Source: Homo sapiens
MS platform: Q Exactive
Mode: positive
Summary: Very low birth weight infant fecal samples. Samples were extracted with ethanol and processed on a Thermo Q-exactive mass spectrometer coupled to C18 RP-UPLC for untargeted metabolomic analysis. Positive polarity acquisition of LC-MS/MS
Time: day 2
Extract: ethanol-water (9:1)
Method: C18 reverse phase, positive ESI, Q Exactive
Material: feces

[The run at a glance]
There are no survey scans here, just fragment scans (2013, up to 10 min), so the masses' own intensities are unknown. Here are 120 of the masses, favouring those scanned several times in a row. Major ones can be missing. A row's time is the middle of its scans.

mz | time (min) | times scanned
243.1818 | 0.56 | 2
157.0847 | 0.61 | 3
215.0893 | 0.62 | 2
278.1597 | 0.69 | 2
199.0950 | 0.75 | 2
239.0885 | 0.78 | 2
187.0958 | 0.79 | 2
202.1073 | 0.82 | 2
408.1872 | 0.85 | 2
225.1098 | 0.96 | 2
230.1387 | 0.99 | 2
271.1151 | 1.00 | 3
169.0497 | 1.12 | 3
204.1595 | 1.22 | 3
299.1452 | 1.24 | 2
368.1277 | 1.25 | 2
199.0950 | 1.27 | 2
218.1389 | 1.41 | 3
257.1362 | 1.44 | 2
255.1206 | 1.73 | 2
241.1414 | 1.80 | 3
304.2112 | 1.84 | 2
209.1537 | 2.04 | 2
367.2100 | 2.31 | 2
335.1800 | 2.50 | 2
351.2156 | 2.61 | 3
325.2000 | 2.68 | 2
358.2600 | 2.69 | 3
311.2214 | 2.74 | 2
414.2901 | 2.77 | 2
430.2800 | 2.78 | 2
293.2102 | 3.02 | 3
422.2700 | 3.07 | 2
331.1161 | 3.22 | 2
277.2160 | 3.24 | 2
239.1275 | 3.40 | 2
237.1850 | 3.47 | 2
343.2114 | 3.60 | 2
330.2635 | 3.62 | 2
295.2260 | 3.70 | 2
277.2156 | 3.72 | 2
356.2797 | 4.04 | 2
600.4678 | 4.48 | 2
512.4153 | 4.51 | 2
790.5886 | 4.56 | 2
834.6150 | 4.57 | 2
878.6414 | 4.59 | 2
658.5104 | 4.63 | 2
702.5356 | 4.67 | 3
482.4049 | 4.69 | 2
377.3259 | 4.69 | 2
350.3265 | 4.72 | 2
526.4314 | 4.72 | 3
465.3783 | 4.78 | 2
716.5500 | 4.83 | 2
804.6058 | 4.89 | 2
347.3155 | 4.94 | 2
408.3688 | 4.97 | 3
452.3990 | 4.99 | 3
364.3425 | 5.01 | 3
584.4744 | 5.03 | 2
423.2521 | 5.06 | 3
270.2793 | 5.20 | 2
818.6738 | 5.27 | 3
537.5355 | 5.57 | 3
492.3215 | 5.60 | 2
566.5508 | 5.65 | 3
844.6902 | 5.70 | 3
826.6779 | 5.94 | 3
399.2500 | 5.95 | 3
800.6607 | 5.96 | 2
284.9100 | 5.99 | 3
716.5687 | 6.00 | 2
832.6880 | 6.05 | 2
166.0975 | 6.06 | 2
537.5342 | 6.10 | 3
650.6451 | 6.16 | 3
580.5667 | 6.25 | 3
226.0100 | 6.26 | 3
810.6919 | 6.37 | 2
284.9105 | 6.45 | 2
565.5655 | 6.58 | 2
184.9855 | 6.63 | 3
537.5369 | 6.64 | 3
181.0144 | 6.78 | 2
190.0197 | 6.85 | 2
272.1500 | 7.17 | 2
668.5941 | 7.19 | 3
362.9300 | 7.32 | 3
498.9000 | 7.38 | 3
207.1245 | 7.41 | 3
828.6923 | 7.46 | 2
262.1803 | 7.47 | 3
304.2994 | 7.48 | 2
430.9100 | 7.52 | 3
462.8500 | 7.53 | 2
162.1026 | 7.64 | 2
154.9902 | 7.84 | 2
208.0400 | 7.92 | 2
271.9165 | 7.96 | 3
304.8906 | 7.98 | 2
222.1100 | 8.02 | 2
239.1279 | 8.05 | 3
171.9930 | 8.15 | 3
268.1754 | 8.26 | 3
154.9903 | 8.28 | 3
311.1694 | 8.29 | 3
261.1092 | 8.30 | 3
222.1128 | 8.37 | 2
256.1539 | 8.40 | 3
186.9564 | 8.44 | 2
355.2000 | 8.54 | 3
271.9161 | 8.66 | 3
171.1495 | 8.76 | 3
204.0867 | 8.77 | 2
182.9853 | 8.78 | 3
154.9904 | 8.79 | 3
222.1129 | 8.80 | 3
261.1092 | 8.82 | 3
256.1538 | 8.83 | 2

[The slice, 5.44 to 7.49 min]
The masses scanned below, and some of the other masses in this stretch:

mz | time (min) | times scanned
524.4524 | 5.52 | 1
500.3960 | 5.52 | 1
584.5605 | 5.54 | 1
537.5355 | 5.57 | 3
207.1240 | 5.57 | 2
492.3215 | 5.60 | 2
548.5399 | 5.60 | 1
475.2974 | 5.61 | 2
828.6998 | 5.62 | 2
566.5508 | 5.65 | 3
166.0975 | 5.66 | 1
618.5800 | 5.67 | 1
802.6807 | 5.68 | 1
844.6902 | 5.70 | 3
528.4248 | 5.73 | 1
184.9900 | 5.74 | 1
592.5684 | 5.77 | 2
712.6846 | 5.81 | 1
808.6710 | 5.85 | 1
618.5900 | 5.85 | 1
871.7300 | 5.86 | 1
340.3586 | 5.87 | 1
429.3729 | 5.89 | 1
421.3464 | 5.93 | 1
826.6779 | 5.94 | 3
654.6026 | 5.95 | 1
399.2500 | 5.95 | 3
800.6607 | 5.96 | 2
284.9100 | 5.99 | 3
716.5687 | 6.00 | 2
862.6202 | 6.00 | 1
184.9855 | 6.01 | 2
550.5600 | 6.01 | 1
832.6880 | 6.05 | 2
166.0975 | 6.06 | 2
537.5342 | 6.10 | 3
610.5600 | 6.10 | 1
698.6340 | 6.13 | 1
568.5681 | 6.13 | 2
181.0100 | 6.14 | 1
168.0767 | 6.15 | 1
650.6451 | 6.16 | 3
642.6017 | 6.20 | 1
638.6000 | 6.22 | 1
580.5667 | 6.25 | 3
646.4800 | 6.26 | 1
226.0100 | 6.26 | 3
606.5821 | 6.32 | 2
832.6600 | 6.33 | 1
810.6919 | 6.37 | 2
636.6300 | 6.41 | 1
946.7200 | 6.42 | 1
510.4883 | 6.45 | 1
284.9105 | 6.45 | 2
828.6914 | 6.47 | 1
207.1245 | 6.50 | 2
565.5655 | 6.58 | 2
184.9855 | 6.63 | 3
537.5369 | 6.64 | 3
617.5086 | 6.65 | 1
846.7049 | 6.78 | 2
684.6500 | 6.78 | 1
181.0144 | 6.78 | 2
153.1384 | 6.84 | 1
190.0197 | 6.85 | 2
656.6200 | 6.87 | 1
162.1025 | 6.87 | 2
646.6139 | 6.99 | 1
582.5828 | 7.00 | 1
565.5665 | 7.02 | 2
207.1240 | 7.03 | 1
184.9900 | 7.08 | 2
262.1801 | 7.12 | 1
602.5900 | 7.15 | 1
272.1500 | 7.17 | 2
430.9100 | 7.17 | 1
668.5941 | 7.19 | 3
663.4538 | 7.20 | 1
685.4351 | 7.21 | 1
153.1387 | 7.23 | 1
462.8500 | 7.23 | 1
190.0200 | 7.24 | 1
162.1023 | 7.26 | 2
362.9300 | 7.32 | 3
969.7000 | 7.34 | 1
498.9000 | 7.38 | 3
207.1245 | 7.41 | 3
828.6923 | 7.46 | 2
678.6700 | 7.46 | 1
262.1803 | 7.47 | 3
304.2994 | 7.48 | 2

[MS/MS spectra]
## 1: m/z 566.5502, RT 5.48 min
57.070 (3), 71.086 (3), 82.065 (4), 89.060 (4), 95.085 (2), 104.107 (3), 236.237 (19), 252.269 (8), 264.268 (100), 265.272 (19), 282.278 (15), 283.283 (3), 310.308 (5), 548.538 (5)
The fragments point to ceramide: Cer 18:1;O2/18:0, C36H71NO3, [M+H]+.
Peak formulas, by exact mass: 82.065 C5H8N+ | 236.237 C16H30N+ | 252.269 C17H34N+ | 264.268 C18H34N+ | 282.278 C18H36NO+ | 548.538 C36H70NO2+

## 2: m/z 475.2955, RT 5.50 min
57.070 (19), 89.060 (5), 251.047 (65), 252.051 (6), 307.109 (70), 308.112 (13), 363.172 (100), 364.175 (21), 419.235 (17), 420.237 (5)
Likely formula C28H43O4P ([M+H]+, ion C28H44O4P+). Likely class: Organic phosphoric acids and derivatives.
Peak formulas, by exact mass: 57.070 C4H9+ | 251.047 C12H12O4P+ | 307.109 C16H20O4P+ | 363.172 C20H28O4P+ | 419.235 C24H36O4P+

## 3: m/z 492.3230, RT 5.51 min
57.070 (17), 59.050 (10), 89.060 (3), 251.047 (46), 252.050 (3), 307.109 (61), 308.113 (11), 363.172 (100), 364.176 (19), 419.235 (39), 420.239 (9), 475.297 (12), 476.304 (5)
Elutes with scan 2, and the two masses fit one molecule, C28H43O4P, as [M+H]+ there and [M+NH4]+ here. Tentatively bis(2,4-ditert-butylphenyl) hydrogen phosphate, CC(C)(C)c1ccc(OP(=O)(O)Oc2ccc(C(C)(C)C)cc2C(C)(C)C)c(C(C)(C)C)c1 (C28H43O4P, [M+NH4]+). Likely class: Organic phosphoric acids and derivatives.
Peak formulas, by exact mass: 57.070 C4H9+ | 59.050 C3H7O+ | 251.047 C12H12O4P+ | 307.109 C16H20O4P+ | 363.172 C20H28O4P+ | 419.235 C24H36O4P+ | 475.297 C28H44O4P+
Chance of each structure for C28H43O4P [M+NH4]+: bis(2,4-ditert-butylphenyl) hydrogen phosphate, CC(C)(C)c1ccc(OP(=O)(O)Oc2ccc(C(C)(C)C)cc2C(C)(C)C)c(C(C)(C)C)c1 64% | bis(2,6-ditert-butylphenyl) hydrogen phosphate, CC(C)(C)c1cccc(C(C)(C)C)c1OP(=O)(O)Oc1c(C(C)(C)C)cccc1C(C)(C)C 4% | bis(3,5-ditert-butylphenyl) hydrogen phosphate, CC(C)(C)c1cc(OP(=O)(O)Oc2cc(C(C)(C)C)cc(C(C)(C)C)c2)cc(C(C)(C)C)c1 3% | not listed 29%

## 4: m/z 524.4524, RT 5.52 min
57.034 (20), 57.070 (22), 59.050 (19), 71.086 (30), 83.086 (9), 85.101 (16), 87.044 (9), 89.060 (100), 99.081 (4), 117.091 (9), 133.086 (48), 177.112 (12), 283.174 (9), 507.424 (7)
Likely formula C28H58O7 ([M+NH4]+, ion C28H62NO7+). Likely class: Organooxygen compounds.
Peak formulas, by exact mass: 57.034 C3H5O+ | 57.070 C4H9+ | 59.050 C3H7O+ | 71.086 C5H11+ | 83.086 C6H11+ | 85.101 C6H13+ | 87.044 C4H7O2+ | 99.081 C6H11O+ | 117.091 C6H13O2+ | 283.174 C12H27O7+ | 507.424 C28H59O7+
Chance of each structure for C28H58O7 [M+NH4]+: CCCCCCCCCCCCCCCCOCCOCCOCCOCCOCCOCCO 49% | not listed 51%

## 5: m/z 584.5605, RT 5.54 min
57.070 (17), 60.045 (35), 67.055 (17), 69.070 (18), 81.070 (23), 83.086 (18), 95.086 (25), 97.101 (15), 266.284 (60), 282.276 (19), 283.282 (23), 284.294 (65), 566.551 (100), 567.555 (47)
Likely formula C36H73NO4 ([M+H]+, ion C36H74NO4+). Likely class: Sphingolipids.
Peak formulas, by exact mass: 57.070 C4H9+ | 60.045 C2H6NO+ | 67.055 C5H7+ | 69.070 C5H9+ | 81.070 C6H9+ | 83.086 C6H11+ | 95.086 C7H11+ | 97.101 C7H13+ | 266.284 C18H36N+ | 284.294 C18H38NO+ | 566.551 C36H72NO3+

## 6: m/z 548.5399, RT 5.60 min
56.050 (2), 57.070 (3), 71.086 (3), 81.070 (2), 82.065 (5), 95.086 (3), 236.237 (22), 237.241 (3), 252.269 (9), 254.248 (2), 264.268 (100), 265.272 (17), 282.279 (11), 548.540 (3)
Elutes with scan 1, and the two masses fit one molecule, C36H71NO3, as [M+H]+ there and [M+H-H2O]+ here. The ion is then C36H70NO2+.
Peak formulas, by exact mass: 82.065 C5H8N+ | 236.237 C16H30N+ | 252.269 C17H34N+ | 264.268 C18H34N+ | 282.279 C18H36NO+ | 548.540 precursor

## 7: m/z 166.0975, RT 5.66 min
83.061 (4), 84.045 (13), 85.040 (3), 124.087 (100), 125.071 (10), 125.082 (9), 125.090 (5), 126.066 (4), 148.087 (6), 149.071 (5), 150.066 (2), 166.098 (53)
Composition C8H12N3O+; not identified further.
Peak formulas, by exact mass: 83.061 C4H7N2+ | 84.045 C4H6NO+ | 124.087 C6H10N3+ | 125.071 C6H9N2O+ | 148.087 C8H10N3+ | 149.071 C8H9N2O+ | 166.098 precursor

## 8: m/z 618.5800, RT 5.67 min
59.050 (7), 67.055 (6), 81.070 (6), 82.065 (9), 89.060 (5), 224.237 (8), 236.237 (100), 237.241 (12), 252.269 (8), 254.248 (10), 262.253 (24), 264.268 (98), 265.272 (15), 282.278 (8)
Cer 40:3;O2, C40H75NO3, [M+H]+; ceramide by its class-specific fragments.
Peak formulas, by exact mass: 59.050 C3H7O+ | 67.055 C5H7+ | 81.070 C6H9+ | 82.065 C5H8N+ | 224.237 C15H30N+ | 236.237 C16H30N+ | 252.269 C17H34N+ | 254.248 C16H32NO+ | 262.253 C18H32N+ | 264.268 C18H34N+ | 282.278 C18H36NO+

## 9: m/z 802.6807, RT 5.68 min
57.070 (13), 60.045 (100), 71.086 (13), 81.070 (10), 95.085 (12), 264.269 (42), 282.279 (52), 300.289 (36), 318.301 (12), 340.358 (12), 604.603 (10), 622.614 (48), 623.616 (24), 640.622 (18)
Likely formula C46H91NO9 ([M+H]+, ion C46H92NO9+). Likely class: Fatty Acyls.
Peak formulas, by exact mass: 57.070 C4H9+ | 60.045 C2H6NO+ | 71.086 C5H11+ | 81.070 C6H9+ | 95.085 C7H11+ | 264.269 C18H34N+ | 282.279 C18H36NO+ | 300.289 C18H38NO2+ | 318.301 C18H40NO3+ | 340.358 C22H46NO+ | 604.603 C40H78NO2+ | 622.614 C40H80NO3+ | 640.622 C40H82NO4+

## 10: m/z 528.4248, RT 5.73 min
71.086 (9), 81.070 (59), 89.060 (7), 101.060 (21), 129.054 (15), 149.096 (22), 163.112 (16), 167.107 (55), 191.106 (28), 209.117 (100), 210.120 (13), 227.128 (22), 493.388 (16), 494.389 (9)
Likely formula C30H54O6 ([M+NH4]+, ion C30H58NO6+).
Peak formulas, by exact mass: 71.086 C5H11+ | 81.070 C6H9+ | 101.060 C5H9O2+ | 129.054 C6H9O3+ | 149.096 C10H13O+ | 163.112 C11H15O+ | 167.107 C10H15O2+ | 191.106 C12H15O2+ | 209.117 C12H17O3+ | 227.128 C12H19O4+ | 493.388 C30H53O5+

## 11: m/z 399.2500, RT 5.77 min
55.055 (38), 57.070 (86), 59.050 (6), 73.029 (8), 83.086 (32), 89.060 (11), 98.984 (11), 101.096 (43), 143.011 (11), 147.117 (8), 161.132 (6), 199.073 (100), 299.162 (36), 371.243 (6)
Composition C18H40O7P+; not identified further. Likely class: Organic phosphoric acids and derivatives.
Peak formulas, by exact mass: 55.055 C4H7+ | 57.070 C4H9+ | 59.050 C3H7O+ | 73.029 C3H5O2+ | 83.086 C6H11+ | 89.060 C4H9O2+ | 98.984 H4O4P+ | 101.096 C6H13O+ | 143.011 C2H8O5P+ | 147.117 C11H15+ | 161.132 C12H17+ | 199.073 C6H16O5P+ | 299.162 C12H28O6P+

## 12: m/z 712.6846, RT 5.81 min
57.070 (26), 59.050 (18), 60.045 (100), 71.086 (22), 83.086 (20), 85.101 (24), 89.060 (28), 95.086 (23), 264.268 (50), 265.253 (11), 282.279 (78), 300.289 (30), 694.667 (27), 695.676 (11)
Likely formula C44H89NO5 ([M+H]+, ion C44H90NO5+). Likely class: Sphingolipids.
Peak formulas, by exact mass: 57.070 C4H9+ | 59.050 C3H7O+ | 60.045 C2H6NO+ | 71.086 C5H11+ | 83.086 C6H11+ | 85.101 C6H13+ | 95.086 C7H11+ | 264.268 C18H34N+ | 265.253 C18H33O+ | 282.279 C18H36NO+ | 300.289 C18H38NO2+ | 694.667 C44H88NO4+

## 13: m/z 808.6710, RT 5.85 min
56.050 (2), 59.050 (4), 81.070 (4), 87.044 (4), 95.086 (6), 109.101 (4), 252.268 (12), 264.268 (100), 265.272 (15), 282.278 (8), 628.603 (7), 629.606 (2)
Likely formula C48H91NO9 ([M+H-H2O]+, ion C48H90NO8+). Likely class: Sphingolipids.
Peak formulas, by exact mass: 59.050 C3H7O+ | 81.070 C6H9+ | 87.044 C4H7O2+ | 95.086 C7H11+ | 109.101 C8H13+ | 252.268 C17H34N+ | 264.268 C18H34N+ | 282.278 C18H36NO+ | 628.603 C42H78NO2+

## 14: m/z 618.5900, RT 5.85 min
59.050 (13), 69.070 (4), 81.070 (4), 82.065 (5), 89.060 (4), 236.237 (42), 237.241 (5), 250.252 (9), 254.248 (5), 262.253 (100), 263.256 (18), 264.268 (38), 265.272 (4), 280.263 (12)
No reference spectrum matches. Formula: undetermined. Fragments with one fitting formula: 82.065 C5H8N+, 59.050 C3H7O+.

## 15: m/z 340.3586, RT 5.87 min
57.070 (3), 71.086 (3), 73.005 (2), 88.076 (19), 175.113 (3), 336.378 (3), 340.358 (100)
Likely formula C22H45NO ([M+H]+, ion C22H46NO+).
Peak formulas, by exact mass: 57.070 C4H9+ | 71.086 C5H11+ | 88.076 C4H10NO+ | 340.358 precursor

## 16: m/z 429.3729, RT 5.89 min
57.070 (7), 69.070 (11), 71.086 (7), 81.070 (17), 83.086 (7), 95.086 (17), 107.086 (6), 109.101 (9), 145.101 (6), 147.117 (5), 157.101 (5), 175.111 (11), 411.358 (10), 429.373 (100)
Likely formula C29H48O2 ([M+H]+, ion C29H49O2+).
Peak formulas, by exact mass: 57.070 C4H9+ | 69.070 C5H9+ | 71.086 C5H11+ | 81.070 C6H9+ | 83.086 C6H11+ | 95.086 C7H11+ | 107.086 C8H11+ | 109.101 C8H13+ | 145.101 C11H13+ | 147.117 C11H15+ | 157.101 C12H13+ | 175.111 C12H15O+ | 429.373 precursor
Chance of each structure for C29H48O2 [M+H]+: CCC(CCC(C)C1CCC2C3C(=O)C=C4CC(O)CCC4(C)C3CCC12C)C(C)C 14% | Stigmastane-3,6-dione, CCC(CCC(C)C1CCC2C3CC(=O)C4CC(=O)CCC4(C)C3CCC12C)C(C)C 7% | CCC(CCC(C)C1CCC2C3C(C=O)=C4CC(O)CCC4(C)C3CCC12C)C(C)C 4% | CCC(CCC(C)C1CCC2C3C(=O)C(=O)C4CCCCC4(C)C3CCC12C)C(C)C 3% | not listed 72%

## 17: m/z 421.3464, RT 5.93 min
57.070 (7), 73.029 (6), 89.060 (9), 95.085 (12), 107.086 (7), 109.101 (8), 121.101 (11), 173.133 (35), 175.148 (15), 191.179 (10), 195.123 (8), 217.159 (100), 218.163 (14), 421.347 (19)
Composition C30H45O+; not identified further.
Peak formulas, by exact mass: 57.070 C4H9+ | 95.085 C7H11+ | 107.086 C8H11+ | 109.101 C8H13+ | 121.101 C9H13+ | 173.133 C13H17+ | 175.148 C13H19+ | 191.179 C14H23+ | 217.159 C15H21O+ | 421.347 precursor

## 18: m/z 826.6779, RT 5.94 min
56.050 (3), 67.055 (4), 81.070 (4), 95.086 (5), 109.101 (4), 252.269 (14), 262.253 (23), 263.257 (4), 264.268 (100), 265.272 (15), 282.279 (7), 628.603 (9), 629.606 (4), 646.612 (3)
Likely formula C48H91NO9 ([M+H]+, ion C48H92NO9+). Likely class: Sphingolipids.
Peak formulas, by exact mass: 81.070 C6H9+ | 95.086 C7H11+ | 252.269 C17H34N+ | 262.253 C18H32N+ | 264.268 C18H34N+ | 282.279 C18H36NO+ | 628.603 C42H78NO2+

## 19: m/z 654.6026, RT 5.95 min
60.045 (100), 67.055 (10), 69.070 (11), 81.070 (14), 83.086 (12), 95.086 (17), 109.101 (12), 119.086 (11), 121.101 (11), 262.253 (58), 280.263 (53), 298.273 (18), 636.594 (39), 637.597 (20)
Composition C40H80NO5+; not identified further. Likely class: Sphingolipids.
Peak formulas, by exact mass: 60.045 C2H6NO+ | 67.055 C5H7+ | 69.070 C5H9+ | 81.070 C6H9+ | 83.086 C6H11+ | 95.086 C7H11+ | 109.101 C8H13+ | 119.086 C9H11+ | 121.101 C9H13+ | 262.253 C18H32N+ | 280.263 C18H34NO+ | 298.273 C18H36NO2+ | 636.594 C40H78NO4+

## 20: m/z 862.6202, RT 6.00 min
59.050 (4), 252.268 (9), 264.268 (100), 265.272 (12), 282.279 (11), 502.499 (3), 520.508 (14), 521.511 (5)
[M+H]+ of Hex2Cer 18:1;O2/16:0, C46H87NO13; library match, given at the level the spectrum supports. Belongs to dihexosylceramide.
Peak formulas, by exact mass: 252.268 C17H34N+ | 264.268 C18H34N+ | 282.279 C18H36NO+ | 502.499 C34H64NO+ | 520.508 C34H66NO2+

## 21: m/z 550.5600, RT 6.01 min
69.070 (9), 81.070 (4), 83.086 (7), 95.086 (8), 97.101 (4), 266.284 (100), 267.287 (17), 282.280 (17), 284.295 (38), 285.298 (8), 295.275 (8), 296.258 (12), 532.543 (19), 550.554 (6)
Composition C36H72NO2+; not identified further.
Peak formulas, by exact mass: 69.070 C5H9+ | 83.086 C6H11+ | 95.086 C7H11+ | 266.284 C18H36N+ | 282.280 C18H36NO+ | 284.295 C18H38NO+ | 296.258 C18H34NO2+ | 532.543 C36H70NO+ | 550.554 precursor
Chance of each structure for C36H71NO2 [M+H]+: N-[(E,2S,3R)-3-hydroxyoctadec-4-en-2-yl]octadecanamide, CCCCCCCCCCCCCC=CC(O)C(C)NC(=O)CCCCCCCCCCCCCCCCC 5% | N-[(Z)-18-hydroxyoctadec-9-enyl]octadecanamide, CCCCCCCCCCCCCCCCCC(=O)NCCCCCCCCC=CCCCCCCCCO 5% | not listed 90%

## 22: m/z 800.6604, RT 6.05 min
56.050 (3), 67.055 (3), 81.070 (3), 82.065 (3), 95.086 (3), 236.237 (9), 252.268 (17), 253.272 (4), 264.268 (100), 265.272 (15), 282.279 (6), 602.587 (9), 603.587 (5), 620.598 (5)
[M+H]+ of HexCer 40:1;O3, C46H89NO9.
Peak formulas, by exact mass: 236.237 C16H30N+ | 252.268 C17H34N+ | 264.268 C18H34N+ | 282.279 C18H36NO+ | 602.587 C40H76NO2+ | 603.587 C44H75+ | 620.598 C40H78NO3+

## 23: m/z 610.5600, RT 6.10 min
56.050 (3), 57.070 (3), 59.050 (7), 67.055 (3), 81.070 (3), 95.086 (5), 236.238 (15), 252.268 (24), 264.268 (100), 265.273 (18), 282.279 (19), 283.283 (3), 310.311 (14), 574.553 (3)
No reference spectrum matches. Candidate ion formulas, none certain: C38H76NO2S+ 0.14. Fragments with one fitting formula: 59.050 C3H7O+.

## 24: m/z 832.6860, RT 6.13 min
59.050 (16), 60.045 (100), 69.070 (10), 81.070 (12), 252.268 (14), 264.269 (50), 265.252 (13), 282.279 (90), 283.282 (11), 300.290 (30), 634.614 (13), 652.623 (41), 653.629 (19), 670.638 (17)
Likely formula C47H93NO10 ([M+H]+, ion C47H94NO10+). Likely class: Sphingolipids.
Peak formulas, by exact mass: 59.050 C3H7O+ | 60.045 C2H6NO+ | 69.070 C5H9+ | 81.070 C6H9+ | 252.268 C17H34N+ | 264.269 C18H34N+ | 265.252 C18H33O+ | 282.279 C18H36NO+ | 300.290 C18H38NO2+ | 634.614 C41H80NO3+ | 652.623 C41H82NO4+ | 670.638 C41H84NO5+

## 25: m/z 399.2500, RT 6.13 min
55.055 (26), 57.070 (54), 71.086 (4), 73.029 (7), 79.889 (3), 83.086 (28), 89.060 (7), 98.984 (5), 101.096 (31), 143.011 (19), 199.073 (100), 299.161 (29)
[M+H]+ of C18H39O7P: Tri(butoxyethyl)phosphate, CCCCOCCOP(=O)(OCCOCCCC)OCCOCCCC. Likely class: Organic phosphoric acids and derivatives.
Peak formulas, by exact mass: 55.055 C4H7+ | 57.070 C4H9+ | 73.029 C3H5O2+ | 83.086 C6H11+ | 89.060 C4H9O2+ | 98.984 H4O4P+ | 101.096 C6H13O+ | 143.011 C2H8O5P+ | 199.073 C6H16O5P+ | 299.161 C12H28O6P+
Chance of each structure for C18H39O7P [M+H]+: Tri(butoxyethyl)phosphate, CCCCOCCOP(=O)(OCCOCCCC)OCCOCCCC 97% | not listed 3%

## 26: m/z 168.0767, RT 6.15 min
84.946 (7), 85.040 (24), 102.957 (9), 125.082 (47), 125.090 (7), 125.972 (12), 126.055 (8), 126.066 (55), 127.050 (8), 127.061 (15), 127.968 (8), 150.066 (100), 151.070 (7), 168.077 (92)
Likely formula C7H9N3O2 ([M+H]+, ion C7H10N3O2+).
Peak formulas, by exact mass: 85.040 C3H5N2O+ | 126.055 C6H8NO2+ | 126.066 C5H8N3O+ | 127.050 C5H7N2O2+ | 150.066 C7H8N3O+ | 168.077 precursor
Chance of each structure for C7H9N3O2 [M+H]+: N-(6-methoxypyrimidin-4-yl)acetamide, COc1cc(NC(C)=O)ncn1 6% | CC(=O)c1c(N)nc(C)[nH]c1=O (in silico) 4% | N-(2-methyl-6-oxo-1H-pyrimidin-4-yl)acetamide, CC(=O)Nc1cc(=O)[nH]c(C)n1 (in silico) 3% | not listed 87%

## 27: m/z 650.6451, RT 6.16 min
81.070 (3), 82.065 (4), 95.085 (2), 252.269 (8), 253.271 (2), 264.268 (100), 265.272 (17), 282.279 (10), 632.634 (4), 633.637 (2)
Level 3: Cer 18:1;O2/24:0 | C42H83NO3 | [M+H]+.
Peak formulas, by exact mass: 82.065 C5H8N+ | 252.269 C17H34N+ | 264.268 C18H34N+ | 282.279 C18H36NO+

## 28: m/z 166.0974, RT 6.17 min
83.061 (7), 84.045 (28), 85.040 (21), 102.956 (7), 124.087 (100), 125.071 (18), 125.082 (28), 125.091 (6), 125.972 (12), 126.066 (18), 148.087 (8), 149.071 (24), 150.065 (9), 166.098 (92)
Composition C8H12N3O+; not identified further.
Peak formulas, by exact mass: 83.061 C4H7N2+ | 84.045 C4H6NO+ | 85.040 C3H5N2O+ | 124.087 C6H10N3+ | 125.071 C6H9N2O+ | 126.066 C5H8N3O+ | 148.087 C8H10N3+ | 149.071 C8H9N2O+ | 150.065 C7H8N3O+ | 166.098 precursor

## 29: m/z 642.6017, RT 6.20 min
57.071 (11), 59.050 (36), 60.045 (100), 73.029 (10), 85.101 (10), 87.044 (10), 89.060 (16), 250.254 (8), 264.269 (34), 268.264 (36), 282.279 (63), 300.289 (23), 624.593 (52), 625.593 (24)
[M+H]+ of Cer 39:0;O4, C39H79NO5.
Peak formulas, by exact mass: 57.071 C4H9+ | 59.050 C3H7O+ | 60.045 C2H6NO+ | 73.029 C3H5O2+ | 85.101 C6H13+ | 87.044 C4H7O2+ | 250.254 C17H32N+ | 264.269 C18H34N+ | 268.264 C17H34NO+ | 282.279 C18H36NO+ | 300.289 C18H38NO2+ | 624.593 C39H78NO4+

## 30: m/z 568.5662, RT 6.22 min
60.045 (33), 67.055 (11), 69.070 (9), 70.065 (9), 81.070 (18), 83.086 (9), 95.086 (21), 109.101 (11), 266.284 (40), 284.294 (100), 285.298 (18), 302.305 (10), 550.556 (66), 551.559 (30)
C36H73NO3, [M+H]+: Cer 36:0;O2 or an isomer (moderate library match). Class: ceramide.
Peak formulas, by exact mass: 95.086 C7H11+ | 109.101 C8H13+ | 266.284 C18H36N+ | 284.294 C18H38NO+ | 302.305 C18H40NO2+ | 550.556 C36H72NO2+

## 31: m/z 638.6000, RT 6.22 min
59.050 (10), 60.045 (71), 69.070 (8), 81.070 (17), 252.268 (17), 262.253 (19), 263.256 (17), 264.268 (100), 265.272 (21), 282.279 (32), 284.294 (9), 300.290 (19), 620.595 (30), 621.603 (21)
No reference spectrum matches. Formula: undetermined. Fragments with one fitting formula: 81.070 C6H9+, 69.070 C5H9+, 60.045 C2H6NO+, 59.050 C3H7O+.

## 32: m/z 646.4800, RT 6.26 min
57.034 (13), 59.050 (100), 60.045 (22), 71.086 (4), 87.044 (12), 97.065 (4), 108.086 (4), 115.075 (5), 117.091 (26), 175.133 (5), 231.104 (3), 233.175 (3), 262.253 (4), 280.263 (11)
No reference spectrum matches. Candidate ion formulas, none certain: C35H69NO7P+ 0.81; C37H64N3O6+ 0.10. Top candidate: [M+H]+ of C35H68NO7P. Under C35H69NO7P+: fragments: 280.263 C18H34NO+, 175.133 C9H19O3+, 117.091 C6H13O2+, 115.075 C6H11O2+, 87.044 C4H7O2+, 71.086 C5H11+, 60.045 C2H6NO+, 59.050 C3H7O+, 57.034 C3H5O+.

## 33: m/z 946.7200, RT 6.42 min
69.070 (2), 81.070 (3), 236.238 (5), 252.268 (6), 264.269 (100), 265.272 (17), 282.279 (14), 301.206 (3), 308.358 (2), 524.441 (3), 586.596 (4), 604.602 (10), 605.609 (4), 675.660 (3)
Likely formula C52H99NO13 ([M+H]+, ion C52H100NO13+). Likely class: Sphingolipids.
Peak formulas, by exact mass: 236.238 C16H30N+ | 252.268 C17H34N+ | 264.269 C18H34N+ | 282.279 C18H36NO+ | 604.602 C40H78NO2+

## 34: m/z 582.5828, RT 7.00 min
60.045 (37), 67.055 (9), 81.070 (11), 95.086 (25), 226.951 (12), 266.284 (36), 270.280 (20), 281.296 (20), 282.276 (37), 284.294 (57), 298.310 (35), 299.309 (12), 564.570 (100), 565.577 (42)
Likely formula C37H75NO3 ([M+H]+, ion C37H76NO3+). Likely class: Sphingolipids.
Peak formulas, by exact mass: 60.045 C2H6NO+ | 67.055 C5H7+ | 81.070 C6H9+ | 95.086 C7H11+ | 266.284 C18H36N+ | 270.280 C17H36NO+ | 284.294 C18H38NO+ | 298.310 C19H40NO+ | 564.570 C37H74NO2+

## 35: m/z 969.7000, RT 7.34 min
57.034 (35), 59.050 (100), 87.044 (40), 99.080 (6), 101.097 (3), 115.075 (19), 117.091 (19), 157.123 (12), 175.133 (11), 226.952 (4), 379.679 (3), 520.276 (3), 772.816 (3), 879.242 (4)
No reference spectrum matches. Formula: undetermined. Fragments with one fitting formula: 157.123 C9H17O2+, 87.044 C4H7O2+, 59.050 C3H7O+, 57.034 C3H5O+.

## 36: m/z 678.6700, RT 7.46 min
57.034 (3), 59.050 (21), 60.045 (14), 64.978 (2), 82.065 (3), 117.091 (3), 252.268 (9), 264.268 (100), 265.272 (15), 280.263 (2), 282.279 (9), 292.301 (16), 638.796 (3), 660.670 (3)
Likely formula C44H87NO3 ([M+H]+, ion C44H88NO3+). Likely class: Sphingolipids.
Peak formulas, by exact mass: 59.050 C3H7O+ | 60.045 C2H6NO+ | 252.268 C17H34N+ | 264.268 C18H34N+ | 282.279 C18H36NO+ | 292.301 C20H38N+

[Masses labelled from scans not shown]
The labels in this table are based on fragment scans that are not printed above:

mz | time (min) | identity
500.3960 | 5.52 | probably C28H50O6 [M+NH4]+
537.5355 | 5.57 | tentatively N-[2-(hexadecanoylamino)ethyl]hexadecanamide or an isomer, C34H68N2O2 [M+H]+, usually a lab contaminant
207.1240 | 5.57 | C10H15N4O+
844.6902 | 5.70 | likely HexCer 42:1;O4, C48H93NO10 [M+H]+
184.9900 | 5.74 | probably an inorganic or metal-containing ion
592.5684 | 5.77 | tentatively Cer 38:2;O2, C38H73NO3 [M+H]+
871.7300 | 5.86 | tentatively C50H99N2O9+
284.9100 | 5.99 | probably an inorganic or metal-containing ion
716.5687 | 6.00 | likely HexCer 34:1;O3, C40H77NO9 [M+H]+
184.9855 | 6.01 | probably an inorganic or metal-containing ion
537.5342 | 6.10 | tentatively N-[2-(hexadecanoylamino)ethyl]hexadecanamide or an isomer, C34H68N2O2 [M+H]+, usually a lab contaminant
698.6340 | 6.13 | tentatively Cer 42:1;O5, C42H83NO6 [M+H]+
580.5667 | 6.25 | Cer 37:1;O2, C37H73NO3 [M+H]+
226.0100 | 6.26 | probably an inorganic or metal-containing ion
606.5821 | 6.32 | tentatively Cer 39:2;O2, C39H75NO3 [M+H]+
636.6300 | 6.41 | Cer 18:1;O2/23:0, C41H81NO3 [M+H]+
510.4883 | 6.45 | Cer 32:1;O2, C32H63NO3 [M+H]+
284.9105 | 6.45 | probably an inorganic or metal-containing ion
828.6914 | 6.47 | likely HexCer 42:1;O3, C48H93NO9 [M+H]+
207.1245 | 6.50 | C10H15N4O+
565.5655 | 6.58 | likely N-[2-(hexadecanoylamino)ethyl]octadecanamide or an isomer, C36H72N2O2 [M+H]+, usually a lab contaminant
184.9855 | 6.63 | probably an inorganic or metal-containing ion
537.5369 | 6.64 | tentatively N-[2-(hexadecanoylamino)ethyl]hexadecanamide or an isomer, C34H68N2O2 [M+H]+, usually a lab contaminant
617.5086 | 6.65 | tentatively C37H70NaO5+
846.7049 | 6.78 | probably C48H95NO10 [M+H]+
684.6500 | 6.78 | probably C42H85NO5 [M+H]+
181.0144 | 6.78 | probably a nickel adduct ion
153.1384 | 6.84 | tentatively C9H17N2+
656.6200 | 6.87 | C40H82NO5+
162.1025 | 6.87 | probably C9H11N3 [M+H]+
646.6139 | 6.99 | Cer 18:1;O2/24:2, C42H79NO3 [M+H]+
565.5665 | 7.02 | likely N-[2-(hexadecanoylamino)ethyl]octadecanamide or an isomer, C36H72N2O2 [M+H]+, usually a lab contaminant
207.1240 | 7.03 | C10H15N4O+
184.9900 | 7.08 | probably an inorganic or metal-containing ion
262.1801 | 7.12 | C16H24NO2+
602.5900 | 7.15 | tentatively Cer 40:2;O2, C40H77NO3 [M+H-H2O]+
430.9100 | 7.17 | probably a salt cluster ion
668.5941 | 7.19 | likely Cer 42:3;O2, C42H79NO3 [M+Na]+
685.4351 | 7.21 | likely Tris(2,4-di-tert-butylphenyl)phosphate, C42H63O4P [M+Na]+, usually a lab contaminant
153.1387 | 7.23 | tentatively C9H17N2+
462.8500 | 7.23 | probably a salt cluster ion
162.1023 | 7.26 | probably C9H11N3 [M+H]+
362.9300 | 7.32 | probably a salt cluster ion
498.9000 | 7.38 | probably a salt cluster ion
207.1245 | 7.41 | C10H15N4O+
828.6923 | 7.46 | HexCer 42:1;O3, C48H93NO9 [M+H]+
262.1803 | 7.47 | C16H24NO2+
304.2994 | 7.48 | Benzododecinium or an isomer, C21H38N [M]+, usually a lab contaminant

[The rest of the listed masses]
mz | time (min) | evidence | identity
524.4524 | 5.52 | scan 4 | probably C28H58O7 [M+NH4]+
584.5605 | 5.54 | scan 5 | probably C36H73NO4 [M+H]+
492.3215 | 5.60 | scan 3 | tentatively bis(2,4-ditert-butylphenyl) hydrogen phosphate, C28H43O4P [M+NH4]+, usually a lab contaminant
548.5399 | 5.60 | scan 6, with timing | probably [M+H-H2O]+ of the molecule that gives 566.5508 (Cer 18:1;O2/18:0)
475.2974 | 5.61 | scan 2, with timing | probably [M+H]+ of the molecule that gives 492.3215 (C28H43O4P), usually a lab contaminant
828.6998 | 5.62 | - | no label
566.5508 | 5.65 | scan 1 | Cer 18:1;O2/18:0, C36H71NO3 [M+H]+
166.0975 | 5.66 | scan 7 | C8H12N3O+
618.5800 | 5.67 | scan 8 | Cer 40:3;O2, C40H75NO3 [M+H]+
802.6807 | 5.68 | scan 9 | probably C46H91NO9 [M+H]+
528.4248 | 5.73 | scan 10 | probably C30H54O6 [M+NH4]+
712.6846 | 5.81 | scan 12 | probably C44H89NO5 [M+H]+
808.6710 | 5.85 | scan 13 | probably C48H91NO9 [M+H-H2O]+
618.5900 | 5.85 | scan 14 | no label
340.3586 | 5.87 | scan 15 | probably C22H45NO [M+H]+
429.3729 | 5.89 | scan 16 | probably C29H48O2 [M+H]+
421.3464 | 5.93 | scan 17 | C30H45O+
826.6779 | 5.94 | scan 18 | probably C48H91NO9 [M+H]+
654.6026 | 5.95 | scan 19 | C40H80NO5+
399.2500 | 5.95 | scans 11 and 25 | Tri(butoxyethyl)phosphate, C18H39O7P [M+H]+, usually a lab contaminant
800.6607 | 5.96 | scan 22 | HexCer 40:1;O3, C46H89NO9 [M+H]+
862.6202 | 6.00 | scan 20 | putatively Hex2Cer 18:1;O2/16:0, C46H87NO13 [M+H]+
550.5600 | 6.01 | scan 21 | C36H72NO2+
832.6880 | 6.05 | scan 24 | probably C47H93NO10 [M+H]+
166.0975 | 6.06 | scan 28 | C8H12N3O+
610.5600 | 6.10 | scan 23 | no label
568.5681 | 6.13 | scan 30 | tentatively Cer 36:0;O2 or an isomer, C36H73NO3 [M+H]+
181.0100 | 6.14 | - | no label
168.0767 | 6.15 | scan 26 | probably C7H9N3O2 [M+H]+
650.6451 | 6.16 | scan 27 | Cer 18:1;O2/24:0, C42H83NO3 [M+H]+
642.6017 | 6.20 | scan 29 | Cer 39:0;O4, C39H79NO5 [M+H]+
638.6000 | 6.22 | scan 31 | no label
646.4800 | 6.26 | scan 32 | no label
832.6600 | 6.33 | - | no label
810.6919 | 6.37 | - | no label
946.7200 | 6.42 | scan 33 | probably C52H99NO13 [M+H]+
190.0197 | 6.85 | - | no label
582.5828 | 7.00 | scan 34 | probably C37H75NO3 [M+H]+
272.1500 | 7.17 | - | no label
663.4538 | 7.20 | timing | probably [M+H]+ of the molecule that gives 685.4351 (likely Tris(2,4-di-tert-butylphenyl)phosphate), usually a lab contaminant
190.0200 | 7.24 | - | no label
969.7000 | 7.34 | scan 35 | no label
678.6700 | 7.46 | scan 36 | probably C44H87NO3 [M+H]+

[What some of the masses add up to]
- At 5.60 min, 2 masses probably come from one molecule, tentatively bis(2,4-ditert-butylphenyl) hydrogen phosphate (C28H43O4P), usually a lab contaminant: 492.3215 [M+NH4]+ and 475.2974 [M+H]+.
- At 5.65 min, 2 masses probably come from one molecule, Cer 18:1;O2/18:0 (C36H71NO3): 566.5508 [M+H]+ and 548.5399 [M+H-H2O]+.
- At 7.21 min, 2 masses probably come from one molecule, likely Tris(2,4-di-tert-butylphenyl)phosphate (C42H63O4P), usually a lab contaminant: 685.4351 [M+Na]+ and 663.4538 [M+H]+.